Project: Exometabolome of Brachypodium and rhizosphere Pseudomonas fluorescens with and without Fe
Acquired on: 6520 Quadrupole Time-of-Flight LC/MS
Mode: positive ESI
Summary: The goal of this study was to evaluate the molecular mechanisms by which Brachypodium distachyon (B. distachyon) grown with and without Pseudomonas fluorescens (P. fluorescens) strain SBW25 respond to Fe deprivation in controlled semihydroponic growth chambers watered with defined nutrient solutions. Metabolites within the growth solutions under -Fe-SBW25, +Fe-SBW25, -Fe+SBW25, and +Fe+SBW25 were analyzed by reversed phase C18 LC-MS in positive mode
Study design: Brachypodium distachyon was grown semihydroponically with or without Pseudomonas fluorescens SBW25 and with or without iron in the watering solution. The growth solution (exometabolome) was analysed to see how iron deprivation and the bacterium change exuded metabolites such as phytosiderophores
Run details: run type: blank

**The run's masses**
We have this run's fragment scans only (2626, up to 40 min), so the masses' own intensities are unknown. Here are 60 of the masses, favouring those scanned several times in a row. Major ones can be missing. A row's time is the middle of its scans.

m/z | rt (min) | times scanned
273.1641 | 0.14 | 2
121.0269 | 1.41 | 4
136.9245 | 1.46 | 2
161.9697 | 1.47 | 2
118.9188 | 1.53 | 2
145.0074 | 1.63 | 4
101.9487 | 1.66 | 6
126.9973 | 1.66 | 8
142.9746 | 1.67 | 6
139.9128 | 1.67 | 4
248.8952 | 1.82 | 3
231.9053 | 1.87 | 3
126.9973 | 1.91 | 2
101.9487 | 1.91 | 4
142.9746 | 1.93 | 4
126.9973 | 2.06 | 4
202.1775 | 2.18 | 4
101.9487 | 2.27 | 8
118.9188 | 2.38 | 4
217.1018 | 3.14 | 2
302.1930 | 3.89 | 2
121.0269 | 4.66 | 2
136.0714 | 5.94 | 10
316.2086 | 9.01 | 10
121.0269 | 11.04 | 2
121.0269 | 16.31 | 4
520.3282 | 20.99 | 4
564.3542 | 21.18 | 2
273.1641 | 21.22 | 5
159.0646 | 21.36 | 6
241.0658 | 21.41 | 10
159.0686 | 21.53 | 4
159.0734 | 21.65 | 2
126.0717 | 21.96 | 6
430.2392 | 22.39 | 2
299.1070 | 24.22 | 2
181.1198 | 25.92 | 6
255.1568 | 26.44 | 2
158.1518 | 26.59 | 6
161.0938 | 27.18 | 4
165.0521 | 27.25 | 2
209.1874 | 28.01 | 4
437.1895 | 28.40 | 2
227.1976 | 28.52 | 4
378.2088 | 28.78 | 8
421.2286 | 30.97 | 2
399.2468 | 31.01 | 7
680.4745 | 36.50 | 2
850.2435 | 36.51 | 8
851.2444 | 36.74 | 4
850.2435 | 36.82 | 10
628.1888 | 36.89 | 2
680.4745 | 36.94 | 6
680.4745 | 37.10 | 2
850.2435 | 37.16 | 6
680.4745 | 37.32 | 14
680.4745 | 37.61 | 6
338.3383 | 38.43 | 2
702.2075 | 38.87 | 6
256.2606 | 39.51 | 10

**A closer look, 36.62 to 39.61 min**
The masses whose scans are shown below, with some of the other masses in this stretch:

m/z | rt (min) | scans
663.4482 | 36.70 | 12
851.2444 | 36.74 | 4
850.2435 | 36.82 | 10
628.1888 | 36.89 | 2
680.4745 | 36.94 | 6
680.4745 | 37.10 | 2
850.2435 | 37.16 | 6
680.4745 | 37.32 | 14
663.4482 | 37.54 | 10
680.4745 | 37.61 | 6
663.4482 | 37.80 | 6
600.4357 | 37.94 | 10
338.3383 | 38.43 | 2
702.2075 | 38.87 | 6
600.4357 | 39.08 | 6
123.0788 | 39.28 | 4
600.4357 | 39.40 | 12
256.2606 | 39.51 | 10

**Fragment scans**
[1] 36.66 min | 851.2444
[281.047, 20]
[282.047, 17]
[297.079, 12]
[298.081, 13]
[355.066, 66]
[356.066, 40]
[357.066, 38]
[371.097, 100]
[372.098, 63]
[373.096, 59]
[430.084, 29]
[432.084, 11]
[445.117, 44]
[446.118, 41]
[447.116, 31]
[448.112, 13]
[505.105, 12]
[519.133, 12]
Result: Likely siloxane background ion. A better scan would help confirm this.

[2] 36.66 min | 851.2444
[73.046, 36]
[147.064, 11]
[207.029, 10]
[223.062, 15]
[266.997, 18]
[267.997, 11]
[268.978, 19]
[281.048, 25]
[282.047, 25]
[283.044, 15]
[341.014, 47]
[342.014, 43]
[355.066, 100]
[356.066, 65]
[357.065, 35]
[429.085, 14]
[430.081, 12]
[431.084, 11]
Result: Likely siloxane background ion.

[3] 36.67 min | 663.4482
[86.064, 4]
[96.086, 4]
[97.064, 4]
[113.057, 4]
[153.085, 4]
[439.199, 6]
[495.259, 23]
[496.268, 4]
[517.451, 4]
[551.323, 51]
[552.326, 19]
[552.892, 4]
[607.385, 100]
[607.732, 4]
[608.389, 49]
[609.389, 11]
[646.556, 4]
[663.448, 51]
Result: Likely Tris(2,4-di-tert-butylphenyl)phosphate, CC(C)(C)c1ccc(OP(=O)(Oc2ccc(C(C)(C)C)cc2C(C)(C)C)Oc2ccc(C(C)(C)C)cc2C(C)(C)C)c(C(C)(C)C)c1 (C42H63O4P, [M+H]+). A better scan would help confirm this.
Annotated peaks:
97.064 C6H9O+
439.199 C26H32O4P+
495.259 C30H40O4P+
551.323 C34H48O4P+
607.385 C38H56O4P+
663.448 C42H64O4P+ (precursor)
Ranked candidates for C42H63O4P [M+H]+:
Tris(2,4-di-tert-butylphenyl)phosphate, CC(C)(C)c1ccc(OP(=O)(Oc2ccc(C(C)(C)C)cc2C(C)(C)C)Oc2ccc(C(C)(C)C)cc2C(C)(C)C)c(C(C)(C)C)c1 (0.77)
tris(3,5-ditert-butylphenyl) phosphate, CC(C)(C)c1cc(OP(=O)(Oc2cc(C(C)(C)C)cc(C(C)(C)C)c2)Oc2cc(C(C)(C)C)cc(C(C)(C)C)c2)cc(C(C)(C)C)c1 (0.03)
none of these (0.20)

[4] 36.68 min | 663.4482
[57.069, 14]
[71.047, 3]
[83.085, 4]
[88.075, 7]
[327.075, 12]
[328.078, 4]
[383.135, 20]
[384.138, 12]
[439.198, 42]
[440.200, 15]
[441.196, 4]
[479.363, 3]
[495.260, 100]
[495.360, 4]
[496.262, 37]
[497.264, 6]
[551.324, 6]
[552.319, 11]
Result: Fragments with one fitting formula: 88.075 C4H10NO+, 57.069 C4H9+.

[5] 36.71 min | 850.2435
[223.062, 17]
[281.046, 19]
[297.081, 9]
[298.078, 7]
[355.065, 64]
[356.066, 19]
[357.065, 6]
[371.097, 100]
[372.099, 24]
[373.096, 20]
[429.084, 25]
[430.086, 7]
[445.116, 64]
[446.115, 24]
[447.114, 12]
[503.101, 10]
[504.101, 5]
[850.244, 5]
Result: Likely siloxane background ion.

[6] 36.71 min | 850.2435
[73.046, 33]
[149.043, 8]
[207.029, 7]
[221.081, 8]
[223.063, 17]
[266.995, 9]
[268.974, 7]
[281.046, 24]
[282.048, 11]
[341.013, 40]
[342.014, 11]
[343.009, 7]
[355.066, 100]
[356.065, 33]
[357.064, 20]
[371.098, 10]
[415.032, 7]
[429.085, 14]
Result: Likely siloxane background ion.

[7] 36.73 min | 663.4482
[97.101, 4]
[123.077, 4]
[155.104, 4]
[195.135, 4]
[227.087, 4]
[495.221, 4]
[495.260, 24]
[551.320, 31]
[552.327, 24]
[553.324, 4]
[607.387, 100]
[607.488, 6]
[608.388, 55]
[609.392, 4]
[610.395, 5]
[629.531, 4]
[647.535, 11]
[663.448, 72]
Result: Likely Tris(2,4-di-tert-butylphenyl)phosphate, CC(C)(C)c1ccc(OP(=O)(Oc2ccc(C(C)(C)C)cc2C(C)(C)C)Oc2ccc(C(C)(C)C)cc2C(C)(C)C)c(C(C)(C)C)c1 (C42H63O4P, [M+H]+). A better scan would help confirm this.
Annotated peaks:
495.260 C30H40O4P+
607.387 C38H56O4P+
663.448 C42H64O4P+ (precursor)
Ranked candidates for C42H63O4P [M+H]+:
Tris(2,4-di-tert-butylphenyl)phosphate, CC(C)(C)c1ccc(OP(=O)(Oc2ccc(C(C)(C)C)cc2C(C)(C)C)Oc2ccc(C(C)(C)C)cc2C(C)(C)C)c(C(C)(C)C)c1 (0.77)
tris(3,5-ditert-butylphenyl) phosphate, CC(C)(C)c1cc(OP(=O)(Oc2cc(C(C)(C)C)cc(C(C)(C)C)c2)Oc2cc(C(C)(C)C)cc(C(C)(C)C)c2)cc(C(C)(C)C)c1 (0.03)
none of these (0.20)

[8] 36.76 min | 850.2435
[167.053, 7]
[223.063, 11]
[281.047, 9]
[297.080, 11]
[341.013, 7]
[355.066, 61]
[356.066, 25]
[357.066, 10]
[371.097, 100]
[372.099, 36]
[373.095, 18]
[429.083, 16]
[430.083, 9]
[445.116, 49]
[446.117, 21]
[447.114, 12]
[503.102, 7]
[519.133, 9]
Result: Likely siloxane background ion. A better scan would help confirm this.

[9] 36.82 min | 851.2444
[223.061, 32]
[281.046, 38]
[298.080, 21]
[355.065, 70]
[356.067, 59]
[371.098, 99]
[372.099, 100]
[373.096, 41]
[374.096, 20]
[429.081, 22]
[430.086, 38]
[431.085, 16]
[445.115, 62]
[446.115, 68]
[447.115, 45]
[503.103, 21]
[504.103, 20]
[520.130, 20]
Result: Likely siloxane background ion. A better scan would help confirm this.

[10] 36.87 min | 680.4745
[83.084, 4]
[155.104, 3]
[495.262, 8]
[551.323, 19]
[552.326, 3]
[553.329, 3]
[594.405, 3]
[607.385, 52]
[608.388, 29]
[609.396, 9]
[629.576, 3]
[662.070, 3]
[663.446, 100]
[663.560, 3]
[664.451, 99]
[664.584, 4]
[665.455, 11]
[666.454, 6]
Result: Best ion formula, uncertain: C42H67NO4P+. Another ion of the same compound would help confirm this.
Annotated peaks:
83.084 C6H11+
495.262 C30H40O4P+
551.323 C34H48O4P+
607.385 C38H56O4P+
663.446 C42H64O4P+

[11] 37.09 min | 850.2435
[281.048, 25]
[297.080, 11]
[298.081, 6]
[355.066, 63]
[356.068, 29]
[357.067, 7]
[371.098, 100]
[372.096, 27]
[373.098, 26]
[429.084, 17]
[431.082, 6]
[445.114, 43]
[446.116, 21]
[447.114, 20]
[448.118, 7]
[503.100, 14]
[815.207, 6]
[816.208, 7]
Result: Likely siloxane background ion.

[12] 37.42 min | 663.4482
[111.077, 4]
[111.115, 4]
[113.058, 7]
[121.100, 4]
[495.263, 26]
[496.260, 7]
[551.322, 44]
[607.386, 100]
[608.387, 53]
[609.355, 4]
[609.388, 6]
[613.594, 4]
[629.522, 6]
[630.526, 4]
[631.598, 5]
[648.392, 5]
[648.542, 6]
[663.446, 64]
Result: Likely Tris(2,4-di-tert-butylphenyl)phosphate, CC(C)(C)c1ccc(OP(=O)(Oc2ccc(C(C)(C)C)cc2C(C)(C)C)Oc2ccc(C(C)(C)C)cc2C(C)(C)C)c(C(C)(C)C)c1 (C42H63O4P, [M+H]+). A better scan would help confirm this.
Annotated peaks:
111.115 C8H15+
495.263 C30H40O4P+
551.322 C34H48O4P+
607.386 C38H56O4P+
663.446 C42H64O4P+ (precursor)
Ranked candidates for C42H63O4P [M+H]+:
Tris(2,4-di-tert-butylphenyl)phosphate, CC(C)(C)c1ccc(OP(=O)(Oc2ccc(C(C)(C)C)cc2C(C)(C)C)Oc2ccc(C(C)(C)C)cc2C(C)(C)C)c(C(C)(C)C)c1 (0.77)
tris(3,5-ditert-butylphenyl) phosphate, CC(C)(C)c1cc(OP(=O)(Oc2cc(C(C)(C)C)cc(C(C)(C)C)c2)Oc2cc(C(C)(C)C)cc(C(C)(C)C)c2)cc(C(C)(C)C)c1 (0.03)
none of these (0.20)

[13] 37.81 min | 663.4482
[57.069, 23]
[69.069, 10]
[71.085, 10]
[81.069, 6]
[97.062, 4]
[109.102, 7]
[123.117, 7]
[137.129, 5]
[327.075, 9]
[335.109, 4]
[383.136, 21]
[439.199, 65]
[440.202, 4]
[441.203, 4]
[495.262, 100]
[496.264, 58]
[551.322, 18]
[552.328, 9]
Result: Fragments with one fitting formula: 81.069 C6H9+, 71.085 C5H11+, 69.069 C5H9+, 57.069 C4H9+.

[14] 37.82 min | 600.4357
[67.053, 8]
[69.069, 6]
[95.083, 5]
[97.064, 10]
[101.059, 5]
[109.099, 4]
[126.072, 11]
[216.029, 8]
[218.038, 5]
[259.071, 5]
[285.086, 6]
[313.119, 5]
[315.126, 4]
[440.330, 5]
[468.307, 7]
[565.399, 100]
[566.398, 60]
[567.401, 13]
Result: Mass differences fit H2O + NH3 to 565.399. Fragments with one fitting formula: 69.069 C5H9+.

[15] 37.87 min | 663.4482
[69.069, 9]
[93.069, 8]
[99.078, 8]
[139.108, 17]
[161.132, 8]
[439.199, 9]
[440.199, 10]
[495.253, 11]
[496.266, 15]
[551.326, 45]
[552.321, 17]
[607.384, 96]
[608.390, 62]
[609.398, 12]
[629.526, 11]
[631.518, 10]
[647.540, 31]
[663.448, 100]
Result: C42H64O4P+; most likely C42H63O4P as [M+H]+. No structure assigned.

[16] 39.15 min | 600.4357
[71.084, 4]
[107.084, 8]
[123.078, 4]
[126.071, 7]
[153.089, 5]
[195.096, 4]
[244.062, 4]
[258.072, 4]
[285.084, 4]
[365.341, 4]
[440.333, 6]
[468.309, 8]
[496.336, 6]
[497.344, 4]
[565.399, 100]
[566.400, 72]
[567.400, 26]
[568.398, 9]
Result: Mass differences fit H2O + NH3 to 565.399. Fragments with one fitting formula: 107.084 C8H11+.

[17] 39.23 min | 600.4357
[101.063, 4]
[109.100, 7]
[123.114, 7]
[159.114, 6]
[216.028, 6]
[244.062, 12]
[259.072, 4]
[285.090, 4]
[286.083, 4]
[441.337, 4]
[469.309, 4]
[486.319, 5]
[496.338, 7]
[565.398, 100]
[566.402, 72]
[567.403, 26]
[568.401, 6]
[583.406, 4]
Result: Mass differences fit H2O + NH3 to 565.398. Fragments with one fitting formula: 109.100 C8H13+.

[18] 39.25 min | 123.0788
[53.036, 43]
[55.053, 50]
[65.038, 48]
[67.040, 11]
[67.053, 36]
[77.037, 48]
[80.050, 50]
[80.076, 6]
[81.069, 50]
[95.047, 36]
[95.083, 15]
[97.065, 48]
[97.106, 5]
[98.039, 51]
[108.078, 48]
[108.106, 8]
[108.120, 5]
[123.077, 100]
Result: Mass differences fit CO to 95.083, C2H4 to 95.047, C2H2O to 81.069, C2H6O to 77.037. Fragments with one fitting formula: 81.069 C6H9+, 80.050 C5H6N+, 77.037 C6H5+, 65.038 C5H5+, 55.053 C4H7+.

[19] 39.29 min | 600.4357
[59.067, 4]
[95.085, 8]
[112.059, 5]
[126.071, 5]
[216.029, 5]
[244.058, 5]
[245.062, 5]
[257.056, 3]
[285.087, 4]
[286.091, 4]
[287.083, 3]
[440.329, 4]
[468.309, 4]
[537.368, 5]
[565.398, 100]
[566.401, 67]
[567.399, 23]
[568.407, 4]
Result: Mass differences fit H2O + NH3 to 565.398. Fragments with one fitting formula: 95.085 C7H11+.

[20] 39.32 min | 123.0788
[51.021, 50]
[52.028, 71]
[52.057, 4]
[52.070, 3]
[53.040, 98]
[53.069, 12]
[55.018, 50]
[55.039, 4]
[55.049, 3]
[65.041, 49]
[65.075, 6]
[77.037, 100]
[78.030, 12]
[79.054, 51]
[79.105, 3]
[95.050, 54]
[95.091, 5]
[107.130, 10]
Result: C8H11O+; most likely C8H10O as [M+H]+. No structure assigned.

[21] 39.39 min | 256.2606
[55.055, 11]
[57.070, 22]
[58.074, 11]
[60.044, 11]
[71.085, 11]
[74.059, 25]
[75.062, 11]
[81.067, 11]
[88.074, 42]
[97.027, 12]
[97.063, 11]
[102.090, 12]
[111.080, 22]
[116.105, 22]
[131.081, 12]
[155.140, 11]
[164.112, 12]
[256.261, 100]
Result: C16H34NO+; most likely C16H33NO as [M+H]+. No structure assigned.
Annotated peaks:
55.055 C4H7+
57.070 C4H9+
60.044 C2H6NO+
71.085 C5H11+
74.059 C3H8NO+
88.074 C4H10NO+
97.063 C6H9O+
102.090 C5H12NO+
111.080 C7H11O+
116.105 C6H14NO+
256.261 C16H34NO+ (precursor)
Ranked candidates for C16H33NO [M+H]+:
Palmitamide, CCCCCCCCCCCCCCCC(N)=O (0.24)
N-tetradecylacetamide, CCCCCCCCCCCCCCNC(C)=O (0.04)
none of these (0.72)

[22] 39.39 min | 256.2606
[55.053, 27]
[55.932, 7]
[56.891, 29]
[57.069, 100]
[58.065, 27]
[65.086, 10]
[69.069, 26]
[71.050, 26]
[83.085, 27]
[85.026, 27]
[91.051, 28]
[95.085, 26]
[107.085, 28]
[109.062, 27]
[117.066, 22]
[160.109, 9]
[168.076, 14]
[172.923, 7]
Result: C16H34NO+; most likely C16H33NO as [M+H]+. No structure assigned.
Annotated peaks:
55.053 C4H7+
57.069 C4H9+
58.065 C3H8N+
69.069 C5H9+
83.085 C6H11+
95.085 C7H11+
107.085 C8H11+

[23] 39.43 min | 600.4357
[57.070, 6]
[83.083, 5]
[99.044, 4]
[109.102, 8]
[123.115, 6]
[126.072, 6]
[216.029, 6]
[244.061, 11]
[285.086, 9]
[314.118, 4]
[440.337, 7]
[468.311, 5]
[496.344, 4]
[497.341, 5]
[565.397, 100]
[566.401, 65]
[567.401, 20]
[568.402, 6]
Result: Mass differences fit H2O + NH3 to 565.397. Fragments with one fitting formula: 123.115 C9H15+, 57.070 C4H9+.

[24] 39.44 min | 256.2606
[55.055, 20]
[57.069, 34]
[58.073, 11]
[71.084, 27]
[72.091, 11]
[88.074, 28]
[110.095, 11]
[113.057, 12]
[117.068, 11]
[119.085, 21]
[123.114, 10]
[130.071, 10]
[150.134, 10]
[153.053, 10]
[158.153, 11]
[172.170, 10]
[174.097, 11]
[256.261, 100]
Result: The ion is C16H34NO+. A better scan would help confirm this.

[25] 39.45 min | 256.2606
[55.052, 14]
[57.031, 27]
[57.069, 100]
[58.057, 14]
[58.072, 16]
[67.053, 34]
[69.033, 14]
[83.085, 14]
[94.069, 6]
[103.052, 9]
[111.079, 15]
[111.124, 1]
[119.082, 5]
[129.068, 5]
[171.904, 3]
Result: Best ion formula, uncertain: C16H34NO+.
Annotated peaks:
57.069 C4H9+
67.053 C5H7+
69.033 C4H5O+
83.085 C6H11+
111.079 C7H11O+

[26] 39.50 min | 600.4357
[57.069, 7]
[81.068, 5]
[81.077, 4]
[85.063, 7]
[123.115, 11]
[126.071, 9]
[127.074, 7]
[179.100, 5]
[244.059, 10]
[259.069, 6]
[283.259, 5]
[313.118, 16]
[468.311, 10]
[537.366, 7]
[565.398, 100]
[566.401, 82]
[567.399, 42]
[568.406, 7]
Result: Mass differences fit H2O + NH3 to 565.398. Fragments with one fitting formula: 123.115 C9H15+, 57.069 C4H9+.

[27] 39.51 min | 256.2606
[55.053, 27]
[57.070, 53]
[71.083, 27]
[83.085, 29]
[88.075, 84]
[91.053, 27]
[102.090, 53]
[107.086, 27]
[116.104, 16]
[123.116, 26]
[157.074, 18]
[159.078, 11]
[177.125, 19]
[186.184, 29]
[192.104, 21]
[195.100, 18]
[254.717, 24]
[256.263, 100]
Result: C16H34NO+; most likely C16H33NO as [M+H]+. No structure assigned.
Annotated peaks:
55.053 C4H7+
57.070 C4H9+
83.085 C6H11+
88.075 C4H10NO+
102.090 C5H12NO+
123.116 C9H15+
186.184 C11H24NO+
256.263 C16H34NO+ (precursor)

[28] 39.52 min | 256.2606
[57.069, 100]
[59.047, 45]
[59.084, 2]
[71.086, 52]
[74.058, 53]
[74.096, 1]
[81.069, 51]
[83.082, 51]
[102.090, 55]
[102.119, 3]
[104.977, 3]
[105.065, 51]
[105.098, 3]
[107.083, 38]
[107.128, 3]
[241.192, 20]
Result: Tentatively Palmitamide, CCCCCCCCCCCCCCCC(N)=O or a related isomer (C16H33NO, [M+H]+). A better scan would help confirm this.
Annotated peaks:
57.069 C4H9+
71.086 C5H11+
81.069 C6H9+
102.090 C5H12NO+
Ranked candidates for C16H33NO [M+H]+:
Palmitamide, CCCCCCCCCCCCCCCC(N)=O (0.24)
none of these (0.76)

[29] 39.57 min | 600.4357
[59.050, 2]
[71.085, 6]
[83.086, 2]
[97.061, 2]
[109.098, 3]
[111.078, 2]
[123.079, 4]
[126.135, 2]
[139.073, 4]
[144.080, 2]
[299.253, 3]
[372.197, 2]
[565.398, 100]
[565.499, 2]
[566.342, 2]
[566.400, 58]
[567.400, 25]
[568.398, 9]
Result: Mass differences fit H2O + NH3 to 565.398. Fragments with one fitting formula: 71.085 C5H11+.

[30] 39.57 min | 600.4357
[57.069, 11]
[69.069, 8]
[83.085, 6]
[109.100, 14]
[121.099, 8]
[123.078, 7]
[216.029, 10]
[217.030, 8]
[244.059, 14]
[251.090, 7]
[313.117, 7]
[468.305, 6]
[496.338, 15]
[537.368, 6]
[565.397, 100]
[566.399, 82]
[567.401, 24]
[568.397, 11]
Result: Mass differences fit H2O + NH3 to 565.397. Fragments with one fitting formula: 109.100 C8H13+, 83.085 C6H11+, 69.069 C5H9+, 57.069 C4H9+.

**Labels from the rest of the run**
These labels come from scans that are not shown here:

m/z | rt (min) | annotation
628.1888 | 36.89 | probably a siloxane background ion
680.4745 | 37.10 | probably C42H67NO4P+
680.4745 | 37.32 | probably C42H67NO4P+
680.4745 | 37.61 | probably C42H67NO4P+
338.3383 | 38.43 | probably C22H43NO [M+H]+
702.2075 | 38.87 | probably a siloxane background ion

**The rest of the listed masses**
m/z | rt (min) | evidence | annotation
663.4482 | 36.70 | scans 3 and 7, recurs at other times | likely Tris(2,4-di-tert-butylphenyl)phosphate, C42H63O4P [M+H]+, usually a lab contaminant (perhaps background, or a peak's tail)
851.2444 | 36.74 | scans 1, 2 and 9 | probably a siloxane background ion
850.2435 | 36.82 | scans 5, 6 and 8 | probably a siloxane background ion
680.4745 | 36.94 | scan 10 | tentatively C42H67NO4P+
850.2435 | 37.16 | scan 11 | probably a siloxane background ion
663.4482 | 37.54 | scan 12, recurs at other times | likely Tris(2,4-di-tert-butylphenyl)phosphate, C42H63O4P [M+H]+, usually a lab contaminant (perhaps background, or a peak's tail)
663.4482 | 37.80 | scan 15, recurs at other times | probably C42H63O4P [M+H]+ (perhaps background, or a peak's tail)
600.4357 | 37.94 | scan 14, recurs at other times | unknown (perhaps background, or a peak's tail)
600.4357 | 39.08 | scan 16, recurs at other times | unknown (perhaps background, or a peak's tail)
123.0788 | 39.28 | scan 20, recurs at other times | probably C8H10O [M+H]+ (perhaps background, or a peak's tail)
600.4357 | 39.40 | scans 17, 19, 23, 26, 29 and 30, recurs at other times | unknown (perhaps background, or a peak's tail)
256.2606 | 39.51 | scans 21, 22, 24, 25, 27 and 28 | tentatively Palmitamide or an isomer, C16H33NO [M+H]+, usually a lab contaminant